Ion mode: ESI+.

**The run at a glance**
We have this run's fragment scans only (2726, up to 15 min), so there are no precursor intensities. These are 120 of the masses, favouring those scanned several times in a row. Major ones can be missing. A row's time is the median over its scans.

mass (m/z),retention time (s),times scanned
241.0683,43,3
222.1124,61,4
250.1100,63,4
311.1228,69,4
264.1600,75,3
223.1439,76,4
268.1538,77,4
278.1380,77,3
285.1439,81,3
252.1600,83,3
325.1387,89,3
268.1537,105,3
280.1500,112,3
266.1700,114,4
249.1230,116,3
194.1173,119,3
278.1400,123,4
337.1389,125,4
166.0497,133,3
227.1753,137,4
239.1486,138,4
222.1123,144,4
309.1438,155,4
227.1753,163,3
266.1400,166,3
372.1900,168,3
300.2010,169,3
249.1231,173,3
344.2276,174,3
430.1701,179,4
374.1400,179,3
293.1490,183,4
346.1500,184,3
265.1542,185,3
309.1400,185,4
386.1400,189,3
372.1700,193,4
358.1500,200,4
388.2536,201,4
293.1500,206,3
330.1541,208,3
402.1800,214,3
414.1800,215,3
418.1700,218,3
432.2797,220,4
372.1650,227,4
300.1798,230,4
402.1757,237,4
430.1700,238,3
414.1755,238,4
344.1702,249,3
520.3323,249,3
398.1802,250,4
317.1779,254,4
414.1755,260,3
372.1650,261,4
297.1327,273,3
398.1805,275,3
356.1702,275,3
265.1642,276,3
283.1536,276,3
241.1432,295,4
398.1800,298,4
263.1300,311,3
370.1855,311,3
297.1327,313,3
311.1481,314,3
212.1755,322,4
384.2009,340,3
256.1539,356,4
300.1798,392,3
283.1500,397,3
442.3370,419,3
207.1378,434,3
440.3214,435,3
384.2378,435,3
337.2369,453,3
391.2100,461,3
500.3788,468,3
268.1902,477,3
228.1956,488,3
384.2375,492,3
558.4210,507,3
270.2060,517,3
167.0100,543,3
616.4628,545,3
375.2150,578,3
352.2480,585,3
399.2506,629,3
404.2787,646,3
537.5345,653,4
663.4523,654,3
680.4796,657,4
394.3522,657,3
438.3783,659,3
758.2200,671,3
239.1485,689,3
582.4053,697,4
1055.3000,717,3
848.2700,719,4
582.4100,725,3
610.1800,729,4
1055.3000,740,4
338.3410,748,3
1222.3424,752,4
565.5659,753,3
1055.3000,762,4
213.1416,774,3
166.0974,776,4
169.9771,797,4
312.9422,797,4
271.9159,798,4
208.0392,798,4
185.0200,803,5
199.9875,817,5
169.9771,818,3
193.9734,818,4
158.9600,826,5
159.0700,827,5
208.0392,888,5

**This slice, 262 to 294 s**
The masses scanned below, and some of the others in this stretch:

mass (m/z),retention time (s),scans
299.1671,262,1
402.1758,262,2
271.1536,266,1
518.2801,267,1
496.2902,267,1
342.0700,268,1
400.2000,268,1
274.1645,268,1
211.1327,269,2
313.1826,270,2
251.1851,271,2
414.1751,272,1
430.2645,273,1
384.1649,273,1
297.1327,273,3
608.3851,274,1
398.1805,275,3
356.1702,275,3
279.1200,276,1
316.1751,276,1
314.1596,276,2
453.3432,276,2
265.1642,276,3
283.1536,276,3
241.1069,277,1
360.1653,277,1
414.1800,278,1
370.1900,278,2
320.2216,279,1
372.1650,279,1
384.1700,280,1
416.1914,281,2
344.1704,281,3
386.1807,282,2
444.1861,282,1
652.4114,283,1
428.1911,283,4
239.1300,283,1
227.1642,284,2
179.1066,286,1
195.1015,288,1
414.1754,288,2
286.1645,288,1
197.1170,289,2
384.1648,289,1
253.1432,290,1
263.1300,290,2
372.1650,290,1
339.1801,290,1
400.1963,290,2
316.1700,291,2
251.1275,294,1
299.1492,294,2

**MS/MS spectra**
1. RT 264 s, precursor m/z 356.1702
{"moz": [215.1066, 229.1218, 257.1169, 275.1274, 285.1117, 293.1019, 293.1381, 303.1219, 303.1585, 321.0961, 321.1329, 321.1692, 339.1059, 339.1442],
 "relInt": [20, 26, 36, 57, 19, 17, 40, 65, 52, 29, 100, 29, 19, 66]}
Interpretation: Composition C17H26NO7+; not identified further. (p = 1.00).
Annotated peaks: 215.1066 C14H15O2+; 229.1218 C15H17O2+; 257.1169 C16H17O3+; 275.1274 C16H19O4+; 285.1117 C17H17O4+; 293.1019 C15H17O6+; 293.1381 C16H21O5+; 303.1219 C17H19O5+; 321.1329 C17H21O6+; 339.1442 C17H23O7+

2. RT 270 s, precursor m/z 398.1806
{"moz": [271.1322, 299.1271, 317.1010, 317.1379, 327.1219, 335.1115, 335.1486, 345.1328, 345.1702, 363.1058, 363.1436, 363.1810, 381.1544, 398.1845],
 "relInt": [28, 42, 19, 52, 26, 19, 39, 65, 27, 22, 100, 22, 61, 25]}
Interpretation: Ion C19H28NO8+, likely [M+NH4]+ of C19H24O8; structure open. (p = 0.98).
Annotated peaks: 271.1322 C17H19O3+; 299.1271 C18H19O4+; 317.1010 C17H17O6+; 317.1379 C18H21O5+; 327.1219 C19H19O5+; 335.1115 C17H19O7+; 335.1486 C18H23O6+; 345.1328 C19H21O6+; 363.1436 C19H23O7+; 381.1544 C19H25O8+; 398.1845 precursor

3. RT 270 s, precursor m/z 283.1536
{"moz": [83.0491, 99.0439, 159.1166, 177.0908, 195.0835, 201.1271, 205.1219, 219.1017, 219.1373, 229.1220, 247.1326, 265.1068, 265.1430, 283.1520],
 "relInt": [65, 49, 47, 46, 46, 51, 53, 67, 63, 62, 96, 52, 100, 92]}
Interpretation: Composition C15H23O5+; not identified further. (p = 1.00).
Annotated peaks: 83.0491 C5H7O+; 99.0439 C5H7O2+; 177.0908 C11H13O2+; 201.1271 C14H17O+; 205.1219 C13H17O2+; 219.1017 C13H15O3+; 219.1373 C14H19O2+; 229.1220 C15H17O2+; 247.1326 C15H19O3+; 265.1430 C15H21O4+; 283.1520 precursor

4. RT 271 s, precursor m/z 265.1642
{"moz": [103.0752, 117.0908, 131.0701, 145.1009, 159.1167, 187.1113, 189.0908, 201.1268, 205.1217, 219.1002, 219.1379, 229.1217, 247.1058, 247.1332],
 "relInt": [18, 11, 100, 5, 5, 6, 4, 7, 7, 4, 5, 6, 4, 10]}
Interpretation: Ion C12H25O6+, likely [M+H]+ of C12H24O6; structure open. (p = 0.93).
Possible structures for C12H24O6 [M+H]+ (probability): 2-[2-(2-hydroxypropoxy)propoxy]propyl 2-hydroxypropanoate, CC(O)COC(C)COC(C)COC(=O)C(C)O: 10%; CC(O)COC(C)COC(C)COC(C)C(=O)O (in silico): 5%; none of these: 85%
Annotated peaks: 103.0752 C5H11O2+; 117.0908 C6H13O2+; 131.0701 C6H11O3+

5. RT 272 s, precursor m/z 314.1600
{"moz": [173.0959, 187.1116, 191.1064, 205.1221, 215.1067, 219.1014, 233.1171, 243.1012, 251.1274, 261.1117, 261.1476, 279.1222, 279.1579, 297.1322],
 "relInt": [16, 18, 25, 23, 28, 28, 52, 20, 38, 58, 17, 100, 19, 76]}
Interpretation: Level 3: related to the [M+NH4]+ ion of Ambrosic acid, C=C(C(=O)O)C1CC2(C)C(=O)CCC23OC1CC3C, with +O2 (+31.9898 Da). So [M+NH4]+ of C15H20O6. Treat the relationship as a lead only.
Annotated peaks: 173.0959 C12H13O+; 187.1116 C13H15O+; 191.1064 C12H15O2+; 205.1221 C13H17O2+; 215.1067 C14H15O2+; 219.1014 C13H15O3+; 233.1171 C14H17O3+; 243.1012 C15H15O3+; 251.1274 C14H19O4+; 261.1117 C15H17O4+; 279.1222 C15H19O5+; 297.1322 C15H21O6+

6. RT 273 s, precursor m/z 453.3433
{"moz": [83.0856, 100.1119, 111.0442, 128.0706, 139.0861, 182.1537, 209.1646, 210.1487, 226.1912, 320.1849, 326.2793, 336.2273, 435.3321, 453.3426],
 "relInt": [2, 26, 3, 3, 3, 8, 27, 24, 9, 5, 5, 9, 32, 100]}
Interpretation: Composition C24H45N4O4+; not identified further. (p = 1.00). Class: Lactams.
Annotated peaks: 83.0856 C6H11+; 100.1119 C6H14N+; 111.0442 C6H7O2+; 128.0706 C6H10NO2+; 139.0861 C7H11N2O+; 182.1537 C11H20NO+; 209.1646 C12H21N2O+; 210.1487 C12H20NO2+; 226.1912 C12H24N3O+; 326.2793 C18H36N3O2+; 336.2273 C18H30N3O3+; 435.3321 C24H43N4O3+; 453.3426 precursor

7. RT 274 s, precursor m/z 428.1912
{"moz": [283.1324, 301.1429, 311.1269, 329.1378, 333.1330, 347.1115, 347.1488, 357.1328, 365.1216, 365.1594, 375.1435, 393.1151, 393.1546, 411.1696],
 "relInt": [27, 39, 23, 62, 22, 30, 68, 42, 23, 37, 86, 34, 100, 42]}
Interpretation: Ion C20H30NO9+, likely [M+NH4]+ of C20H26O9; structure open. (p = 0.98).
Annotated peaks: 283.1324 C18H19O3+; 301.1429 C18H21O4+; 311.1269 C19H19O4+; 329.1378 C19H21O5+; 333.1330 C18H21O6+; 347.1115 C18H19O7+; 347.1488 C19H23O6+; 357.1328 C20H21O6+; 365.1216 C18H21O8+; 365.1594 C19H25O7+; 375.1435 C20H23O7+; 393.1546 C20H25O8+

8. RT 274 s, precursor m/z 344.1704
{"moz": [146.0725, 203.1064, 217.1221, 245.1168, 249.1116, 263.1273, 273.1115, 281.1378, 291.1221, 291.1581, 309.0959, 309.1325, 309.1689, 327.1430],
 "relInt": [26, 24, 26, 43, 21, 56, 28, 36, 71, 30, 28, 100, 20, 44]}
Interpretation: Ion C16H26NO7+, likely [M+NH4]+ of C16H22O7; structure open. (p = 0.96).
Annotated peaks: 146.0725 C10H10O+•; 203.1064 C13H15O2+; 217.1221 C14H17O2+; 245.1168 C15H17O3+; 249.1116 C14H17O4+; 263.1273 C15H19O4+; 273.1115 C16H17O4+; 281.1378 C15H21O5+; 291.1221 C16H19O5+; 309.1325 C16H21O6+; 327.1430 C16H23O7+

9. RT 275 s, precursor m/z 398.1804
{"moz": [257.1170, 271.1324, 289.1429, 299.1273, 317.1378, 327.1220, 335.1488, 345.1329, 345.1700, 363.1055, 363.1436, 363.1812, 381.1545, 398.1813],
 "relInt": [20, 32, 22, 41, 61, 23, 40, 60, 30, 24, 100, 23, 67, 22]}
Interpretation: Composition C19H28NO8+; not identified further. (p = 1.00).
Annotated peaks: 257.1170 C16H17O3+; 271.1324 C17H19O3+; 289.1429 C17H21O4+; 299.1273 C18H19O4+; 317.1378 C18H21O5+; 327.1220 C19H19O5+; 335.1488 C18H23O6+; 345.1329 C19H21O6+; 363.1436 C19H23O7+; 381.1545 C19H25O8+; 398.1813 precursor

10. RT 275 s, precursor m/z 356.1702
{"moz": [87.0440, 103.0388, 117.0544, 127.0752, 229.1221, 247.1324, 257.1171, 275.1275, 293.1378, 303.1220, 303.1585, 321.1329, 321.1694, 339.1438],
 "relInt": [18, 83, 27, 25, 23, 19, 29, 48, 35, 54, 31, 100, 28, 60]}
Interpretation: Composition C17H26NO7+; not identified further. (p = 1.00).
Annotated peaks: 87.0440 C4H7O2+; 103.0388 C4H7O3+; 117.0544 C5H9O3+; 127.0752 C7H11O2+; 229.1221 C15H17O2+; 247.1324 C15H19O3+; 257.1171 C16H17O3+; 275.1275 C16H19O4+; 293.1378 C16H21O5+; 303.1220 C17H19O5+; 321.1329 C17H21O6+; 339.1438 C17H23O7+

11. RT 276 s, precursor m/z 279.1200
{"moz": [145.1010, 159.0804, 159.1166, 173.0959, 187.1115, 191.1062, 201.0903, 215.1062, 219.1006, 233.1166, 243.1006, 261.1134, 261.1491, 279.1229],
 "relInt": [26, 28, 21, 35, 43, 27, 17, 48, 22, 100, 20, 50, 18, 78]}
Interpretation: No confident formula. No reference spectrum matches.

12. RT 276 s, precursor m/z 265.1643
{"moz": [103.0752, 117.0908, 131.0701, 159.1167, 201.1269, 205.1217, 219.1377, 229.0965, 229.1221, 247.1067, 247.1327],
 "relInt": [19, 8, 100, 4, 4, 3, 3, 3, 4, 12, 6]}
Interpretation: Ion C12H25O6+, likely [M+H]+ of C12H24O6; structure open. (p = 0.74).
Possible structures for C12H24O6 [M+H]+ (probability): 18-Crown-6, C1COCCOCCOCCOCCOCCO1: 19%; CC(O)COC(C)COC(C)COC(C)C(=O)O (in silico): 4%; 2-[2-(2-hydroxypropoxy)propoxy]propyl 2-hydroxypropanoate, CC(O)COC(C)COC(C)COC(=O)C(C)O: 3%; none of these: 74%
Annotated peaks: 103.0752 C5H11O2+; 117.0908 C6H13O2+; 131.0701 C6H11O3+

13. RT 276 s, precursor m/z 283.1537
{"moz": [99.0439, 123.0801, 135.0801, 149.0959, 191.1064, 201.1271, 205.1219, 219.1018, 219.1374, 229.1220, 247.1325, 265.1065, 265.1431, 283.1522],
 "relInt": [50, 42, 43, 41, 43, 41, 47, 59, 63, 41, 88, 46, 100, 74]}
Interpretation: Composition C15H23O5+; not identified further. (p = 1.00).
Annotated peaks: 99.0439 C5H7O2+; 149.0959 C10H13O+; 191.1064 C12H15O2+; 201.1271 C14H17O+; 205.1219 C13H17O2+; 219.1018 C13H15O3+; 219.1374 C14H19O2+; 229.1220 C15H17O2+; 247.1325 C15H19O3+; 265.1431 C15H21O4+; 283.1522 precursor

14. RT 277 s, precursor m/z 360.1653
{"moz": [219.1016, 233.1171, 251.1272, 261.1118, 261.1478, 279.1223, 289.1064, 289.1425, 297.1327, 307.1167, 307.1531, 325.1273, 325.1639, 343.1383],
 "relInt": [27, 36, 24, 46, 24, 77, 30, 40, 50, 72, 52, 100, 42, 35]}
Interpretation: Ion C16H26NO8+, likely [M+NH4]+ of C16H22O8; structure open. (p = 0.96).
Annotated peaks: 219.1016 C13H15O3+; 233.1171 C14H17O3+; 251.1272 C14H19O4+; 261.1118 C15H17O4+; 279.1223 C15H19O5+; 289.1064 C16H17O5+; 297.1327 C15H21O6+; 307.1167 C16H19O6+; 325.1273 C16H21O7+; 343.1383 C16H23O8+

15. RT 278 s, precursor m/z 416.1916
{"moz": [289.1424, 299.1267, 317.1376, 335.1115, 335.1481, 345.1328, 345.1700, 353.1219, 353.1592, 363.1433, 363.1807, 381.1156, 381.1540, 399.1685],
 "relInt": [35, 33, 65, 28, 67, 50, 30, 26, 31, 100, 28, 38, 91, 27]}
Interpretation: Ion C19H30NO9+, likely [M+NH4]+ of C19H26O9; structure open. (p = 0.89).
Annotated peaks: 289.1424 C17H21O4+; 299.1267 C18H19O4+; 317.1376 C18H21O5+; 335.1115 C17H19O7+; 335.1481 C18H23O6+; 345.1328 C19H21O6+; 353.1219 C17H21O8+; 353.1592 C18H25O7+; 363.1433 C19H23O7+; 381.1540 C19H25O8+

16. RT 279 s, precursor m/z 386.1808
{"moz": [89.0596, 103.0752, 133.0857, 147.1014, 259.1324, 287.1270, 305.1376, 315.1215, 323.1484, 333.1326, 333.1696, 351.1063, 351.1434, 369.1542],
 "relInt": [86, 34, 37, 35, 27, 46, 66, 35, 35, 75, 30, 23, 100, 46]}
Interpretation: Ion C18H28NO8+, likely [M+NH4]+ of C18H24O8; structure open. (p = 0.99).
Annotated peaks: 89.0596 C4H9O2+; 103.0752 C5H11O2+; 147.1014 C7H15O3+; 259.1324 C16H19O3+; 287.1270 C17H19O4+; 305.1376 C17H21O5+; 315.1215 C18H19O5+; 323.1484 C17H23O6+; 333.1326 C18H21O6+; 351.1434 C18H23O7+; 369.1542 C18H25O8+

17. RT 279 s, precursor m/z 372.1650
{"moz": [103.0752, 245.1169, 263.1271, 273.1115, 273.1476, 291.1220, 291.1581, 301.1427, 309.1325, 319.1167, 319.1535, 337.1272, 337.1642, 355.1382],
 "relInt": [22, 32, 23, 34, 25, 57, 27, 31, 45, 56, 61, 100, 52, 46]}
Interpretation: Ion C17H26NO8+, likely [M+NH4]+ of C17H22O8; structure open. (p = 0.97).
Annotated peaks: 103.0752 C5H11O2+; 245.1169 C15H17O3+; 263.1271 C15H19O4+; 273.1115 C16H17O4+; 291.1220 C16H19O5+; 309.1325 C16H21O6+; 319.1167 C17H19O6+; 337.1272 C17H21O7+; 355.1382 C17H23O8+

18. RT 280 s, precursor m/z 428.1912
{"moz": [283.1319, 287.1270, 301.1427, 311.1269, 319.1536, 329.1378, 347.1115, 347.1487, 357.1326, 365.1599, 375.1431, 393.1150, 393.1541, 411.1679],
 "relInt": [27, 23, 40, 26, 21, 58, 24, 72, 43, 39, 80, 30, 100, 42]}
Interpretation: Ion C20H30NO9+, likely [M+NH4]+ of C20H26O9; structure open. (p = 0.97).
Annotated peaks: 283.1319 C18H19O3+; 287.1270 C17H19O4+; 301.1427 C18H21O4+; 311.1269 C19H19O4+; 319.1536 C18H23O5+; 329.1378 C19H21O5+; 347.1115 C18H19O7+; 347.1487 C19H23O6+; 357.1326 C20H21O6+; 365.1599 C19H25O7+; 375.1431 C20H23O7+; 393.1541 C20H25O8+

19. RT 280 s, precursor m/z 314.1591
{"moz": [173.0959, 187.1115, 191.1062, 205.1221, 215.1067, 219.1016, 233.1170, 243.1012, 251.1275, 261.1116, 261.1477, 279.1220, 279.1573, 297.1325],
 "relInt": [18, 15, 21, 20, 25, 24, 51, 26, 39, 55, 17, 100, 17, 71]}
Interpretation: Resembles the [M+NH4]+ spectrum of Ambrosic acid (C=C(C(=O)O)C1CC2(C)C(=O)CCC23OC1CC3C, m/z 282.1700); the precursor differs by +O2. That gives C15H20O6 ([M+NH4]+). The link is tentative.
Annotated peaks: 173.0959 C12H13O+; 187.1115 C13H15O+; 191.1062 C12H15O2+; 205.1221 C13H17O2+; 215.1067 C14H15O2+; 219.1016 C13H15O3+; 233.1170 C14H17O3+; 243.1012 C15H15O3+; 251.1275 C14H19O4+; 261.1116 C15H17O4+; 279.1220 C15H19O5+; 297.1325 C15H21O6+

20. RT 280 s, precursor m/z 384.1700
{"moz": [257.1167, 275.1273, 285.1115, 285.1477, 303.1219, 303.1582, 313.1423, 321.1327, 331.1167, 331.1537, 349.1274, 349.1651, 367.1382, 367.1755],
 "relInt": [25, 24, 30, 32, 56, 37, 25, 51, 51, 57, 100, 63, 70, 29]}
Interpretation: Likely metal adduct ion. (p = 0.78)

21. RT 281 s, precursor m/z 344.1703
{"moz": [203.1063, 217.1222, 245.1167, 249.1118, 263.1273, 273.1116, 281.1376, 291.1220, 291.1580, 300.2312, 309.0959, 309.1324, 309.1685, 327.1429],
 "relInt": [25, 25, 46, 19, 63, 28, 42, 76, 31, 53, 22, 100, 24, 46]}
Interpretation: Ion C16H26NO7+, likely [M+NH4]+ of C16H22O7; structure open. (p = 0.97).
Annotated peaks: 203.1063 C13H15O2+; 217.1222 C14H17O2+; 245.1167 C15H17O3+; 249.1118 C14H17O4+; 263.1273 C15H19O4+; 273.1116 C16H17O4+; 281.1376 C15H21O5+; 291.1220 C16H19O5+; 309.1324 C16H21O6+; 327.1429 C16H23O7+

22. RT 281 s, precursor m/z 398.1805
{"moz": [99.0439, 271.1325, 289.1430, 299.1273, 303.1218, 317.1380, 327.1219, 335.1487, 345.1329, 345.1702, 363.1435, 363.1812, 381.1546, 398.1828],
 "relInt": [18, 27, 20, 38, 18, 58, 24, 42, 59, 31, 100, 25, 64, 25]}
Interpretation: Ion C19H28NO8+, likely [M+NH4]+ of C19H24O8; structure open. (p = 0.98).
Annotated peaks: 99.0439 C5H7O2+; 271.1325 C17H19O3+; 289.1430 C17H21O4+; 299.1273 C18H19O4+; 303.1218 C17H19O5+; 317.1380 C18H21O5+; 327.1219 C19H19O5+; 335.1487 C18H23O6+; 345.1329 C19H21O6+; 363.1435 C19H23O7+; 381.1546 C19H25O8+; 398.1828 precursor

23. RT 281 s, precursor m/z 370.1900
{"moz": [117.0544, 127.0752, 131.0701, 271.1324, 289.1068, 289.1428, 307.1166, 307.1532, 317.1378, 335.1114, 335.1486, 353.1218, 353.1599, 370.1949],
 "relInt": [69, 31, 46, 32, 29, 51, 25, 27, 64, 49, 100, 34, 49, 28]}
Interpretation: Reads as calcium adduct ion (CaC17H32NO5+). (p = 0.68)

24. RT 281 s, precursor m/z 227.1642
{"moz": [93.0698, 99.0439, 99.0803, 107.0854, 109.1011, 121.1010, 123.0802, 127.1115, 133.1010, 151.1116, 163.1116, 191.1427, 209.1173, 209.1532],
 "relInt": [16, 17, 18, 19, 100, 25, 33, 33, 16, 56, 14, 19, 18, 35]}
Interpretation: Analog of 7-methylidene-10-oxo-4-propan-2-ylundec-5-enoic acid (C=C(C=CC(CCC(=O)O)C(C)C)CCC(C)=O); mass difference -26.0157, -C2H2. Formula C13H22O3, [M+H]+. Treat the relationship as a lead only.
Annotated peaks: 93.0698 C7H9+; 99.0439 C5H7O2+; 107.0854 C8H11+; 109.1011 C8H13+; 127.1115 C8H15O+; 151.1116 C10H15O+; 163.1116 C11H15O+; 191.1427 C13H19O+; 209.1532 C13H21O2+

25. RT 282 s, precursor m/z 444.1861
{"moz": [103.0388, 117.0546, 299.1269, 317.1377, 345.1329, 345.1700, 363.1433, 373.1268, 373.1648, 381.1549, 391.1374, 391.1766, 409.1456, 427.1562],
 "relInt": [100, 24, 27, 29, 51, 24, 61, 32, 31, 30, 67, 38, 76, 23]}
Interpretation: Ion C20H30NO10+, likely [M+NH4]+ of C20H26O10; structure open. (p = 0.96).
Annotated peaks: 103.0388 C4H7O3+; 117.0546 C5H9O3+; 299.1269 C18H19O4+; 317.1377 C18H21O5+; 345.1329 C19H21O6+; 363.1433 C19H23O7+; 373.1268 C20H21O7+; 381.1549 C19H25O8+; 391.1374 C20H23O8+

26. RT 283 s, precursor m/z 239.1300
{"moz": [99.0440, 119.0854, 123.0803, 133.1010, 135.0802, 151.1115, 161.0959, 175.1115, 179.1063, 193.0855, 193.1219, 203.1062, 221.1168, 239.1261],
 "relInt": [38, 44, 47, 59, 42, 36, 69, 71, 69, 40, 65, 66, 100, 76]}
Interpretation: Composition C13H19O4+; not identified further. (p = 0.92).
Annotated peaks: 99.0440 C5H7O2+; 119.0854 C9H11+; 151.1115 C10H15O+; 161.0959 C11H13O+; 175.1115 C12H15O+; 179.1063 C11H15O2+; 193.0855 C11H13O3+; 193.1219 C12H17O2+; 203.1062 C13H15O2+; 221.1168 C13H17O3+; 239.1261 precursor

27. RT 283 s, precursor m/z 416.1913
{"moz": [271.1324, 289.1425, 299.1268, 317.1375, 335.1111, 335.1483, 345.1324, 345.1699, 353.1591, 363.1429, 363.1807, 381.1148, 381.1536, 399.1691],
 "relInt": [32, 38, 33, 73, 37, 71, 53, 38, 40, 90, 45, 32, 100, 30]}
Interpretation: Ion C19H30NO9+, likely [M+NH4]+ of C19H26O9; structure open. (p = 0.89).
Annotated peaks: 271.1324 C17H19O3+; 289.1425 C17H21O4+; 299.1268 C18H19O4+; 317.1375 C18H21O5+; 335.1111 C17H19O7+; 335.1483 C18H23O6+; 345.1324 C19H21O6+; 353.1591 C18H25O7+; 363.1429 C19H23O7+; 381.1536 C19H25O8+

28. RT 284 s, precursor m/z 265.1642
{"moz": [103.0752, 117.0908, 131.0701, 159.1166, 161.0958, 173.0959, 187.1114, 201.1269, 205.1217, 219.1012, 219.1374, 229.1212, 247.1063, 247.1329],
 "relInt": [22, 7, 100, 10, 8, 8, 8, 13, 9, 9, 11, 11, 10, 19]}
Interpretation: Ion C12H25O6+, likely [M+H]+ of C12H24O6; structure open. (p = 0.74).
Possible structures for C12H24O6 [M+H]+ (probability): 18-Crown-6, C1COCCOCCOCCOCCOCCO1: 19%; CC(O)COC(C)COC(C)COC(C)C(=O)O (in silico): 4%; 2-[2-(2-hydroxypropoxy)propoxy]propyl 2-hydroxypropanoate, CC(O)COC(C)COC(C)COC(=O)C(C)O: 3%; none of these: 74%
Annotated peaks: 103.0752 C5H11O2+; 117.0908 C6H13O2+; 131.0701 C6H11O3+; 161.0958 C11H13O+

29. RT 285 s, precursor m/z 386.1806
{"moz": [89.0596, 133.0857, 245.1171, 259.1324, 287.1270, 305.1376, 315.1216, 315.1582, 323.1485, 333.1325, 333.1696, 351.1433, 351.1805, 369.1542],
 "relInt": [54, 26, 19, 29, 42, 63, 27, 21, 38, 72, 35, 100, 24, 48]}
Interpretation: Ion C18H28NO8+, likely [M+NH4]+ of C18H24O8; structure open. (p = 0.97).
Annotated peaks: 89.0596 C4H9O2+; 245.1171 C15H17O3+; 259.1324 C16H19O3+; 287.1270 C17H19O4+; 305.1376 C17H21O5+; 315.1216 C18H19O5+; 323.1485 C17H23O6+; 333.1325 C18H21O6+; 351.1433 C18H23O7+; 369.1542 C18H25O8+

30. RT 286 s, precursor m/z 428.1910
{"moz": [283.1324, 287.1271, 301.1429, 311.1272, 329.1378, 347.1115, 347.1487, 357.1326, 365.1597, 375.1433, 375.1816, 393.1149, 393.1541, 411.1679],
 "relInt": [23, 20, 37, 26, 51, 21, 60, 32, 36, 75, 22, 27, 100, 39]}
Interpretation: Ion C20H30NO9+, likely [M+NH4]+ of C20H26O9; structure open. (p = 0.97).
Annotated peaks: 283.1324 C18H19O3+; 287.1271 C17H19O4+; 301.1429 C18H21O4+; 311.1272 C19H19O4+; 329.1378 C19H21O5+; 347.1115 C18H19O7+; 347.1487 C19H23O6+; 357.1326 C20H21O6+; 365.1597 C19H25O7+; 375.1433 C20H23O7+; 393.1541 C20H25O8+

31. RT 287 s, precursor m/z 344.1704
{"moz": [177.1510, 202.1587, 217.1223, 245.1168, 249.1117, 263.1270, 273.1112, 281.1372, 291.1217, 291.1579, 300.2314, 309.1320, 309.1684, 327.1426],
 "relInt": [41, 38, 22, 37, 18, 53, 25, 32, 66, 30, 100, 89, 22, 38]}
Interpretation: Composition C16H26NO7+; not identified further. (p = 1.00).
Annotated peaks: 177.1510 C12H19N+•; 202.1587 C14H20N+; 217.1223 C14H17O2+; 245.1168 C15H17O3+; 249.1117 C14H17O4+; 263.1270 C15H19O4+; 273.1112 C16H17O4+; 281.1372 C15H21O5+; 291.1217 C16H19O5+; 309.1320 C16H21O6+; 327.1426 C16H23O7+

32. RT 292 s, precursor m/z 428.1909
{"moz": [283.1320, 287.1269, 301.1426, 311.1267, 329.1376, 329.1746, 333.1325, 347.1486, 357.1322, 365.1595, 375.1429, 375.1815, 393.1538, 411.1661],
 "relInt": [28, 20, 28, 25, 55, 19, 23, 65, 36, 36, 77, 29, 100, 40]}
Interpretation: Ion C20H30NO9+, likely [M+NH4]+ of C20H26O9; structure open. (p = 0.96).
Annotated peaks: 283.1320 C18H19O3+; 287.1269 C17H19O4+; 301.1426 C18H21O4+; 311.1267 C19H19O4+; 329.1376 C19H21O5+; 333.1325 C18H21O6+; 347.1486 C19H23O6+; 357.1322 C20H21O6+; 365.1595 C19H25O7+; 375.1429 C20H23O7+; 393.1538 C20H25O8+

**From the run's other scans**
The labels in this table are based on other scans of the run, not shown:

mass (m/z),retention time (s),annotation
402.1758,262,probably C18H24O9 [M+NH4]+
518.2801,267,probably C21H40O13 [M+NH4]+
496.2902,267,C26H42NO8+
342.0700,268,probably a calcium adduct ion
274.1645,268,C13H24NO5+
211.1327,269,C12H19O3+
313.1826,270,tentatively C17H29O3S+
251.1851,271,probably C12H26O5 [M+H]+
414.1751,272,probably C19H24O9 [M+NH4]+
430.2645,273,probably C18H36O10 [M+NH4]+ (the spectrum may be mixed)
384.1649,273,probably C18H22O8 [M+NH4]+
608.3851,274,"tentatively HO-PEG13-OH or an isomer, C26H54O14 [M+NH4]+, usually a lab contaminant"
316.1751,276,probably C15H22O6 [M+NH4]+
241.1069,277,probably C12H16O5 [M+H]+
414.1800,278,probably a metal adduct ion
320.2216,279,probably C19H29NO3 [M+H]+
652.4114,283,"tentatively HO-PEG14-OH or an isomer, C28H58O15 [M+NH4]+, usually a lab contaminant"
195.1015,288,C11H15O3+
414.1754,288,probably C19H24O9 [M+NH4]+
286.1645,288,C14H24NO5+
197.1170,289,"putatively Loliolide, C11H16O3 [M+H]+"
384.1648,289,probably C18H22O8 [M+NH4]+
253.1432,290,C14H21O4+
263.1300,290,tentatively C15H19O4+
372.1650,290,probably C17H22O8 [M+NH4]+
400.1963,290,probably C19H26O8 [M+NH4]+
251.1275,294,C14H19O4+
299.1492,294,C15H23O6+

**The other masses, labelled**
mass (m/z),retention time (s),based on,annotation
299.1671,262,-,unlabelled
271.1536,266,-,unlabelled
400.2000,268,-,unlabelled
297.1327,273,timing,probably [M+H]+ of the molecule that gives 314.1596 (C15H20O6)
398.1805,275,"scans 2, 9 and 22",probably C19H24O8 [M+NH4]+
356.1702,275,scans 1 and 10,C17H26NO7+
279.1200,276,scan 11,unlabelled
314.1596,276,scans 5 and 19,probably C15H20O6 [M+NH4]+
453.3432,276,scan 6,C24H45N4O4+
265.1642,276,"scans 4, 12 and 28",probably C12H24O6 [M+H]+
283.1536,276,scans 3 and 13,C15H23O5+
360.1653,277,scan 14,probably C16H22O8 [M+NH4]+
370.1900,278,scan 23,probably a calcium adduct ion
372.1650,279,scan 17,probably C17H22O8 [M+NH4]+
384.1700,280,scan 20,probably a metal adduct ion
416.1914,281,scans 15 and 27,probably C19H26O9 [M+NH4]+
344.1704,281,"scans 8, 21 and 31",probably C16H22O7 [M+NH4]+
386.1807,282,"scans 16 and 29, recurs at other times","probably C18H24O8 [M+NH4]+ (perhaps background, or a peak's tail)"
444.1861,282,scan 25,probably C20H26O10 [M+NH4]+
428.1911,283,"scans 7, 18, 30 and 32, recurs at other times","probably C20H26O9 [M+NH4]+ (perhaps background, or a peak's tail)"
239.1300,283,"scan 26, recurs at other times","C13H19O4+ (perhaps background, or a peak's tail)"
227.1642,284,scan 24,probably C13H22O3 [M+H]+
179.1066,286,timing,probably [M+H-H2O]+ of the molecule that gives 197.1170 (putatively Loliolide)
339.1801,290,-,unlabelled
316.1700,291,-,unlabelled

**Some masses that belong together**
- At 276 s, 2 masses probably come from one molecule, C15H20O6: 314.1596 [M+NH4]+ and 297.1327 [M+H]+.
- At 289 s, 2 masses probably come from one molecule, putatively Loliolide (C11H16O3): 197.1170 [M+H]+ and 179.1066 [M+H-H2O]+.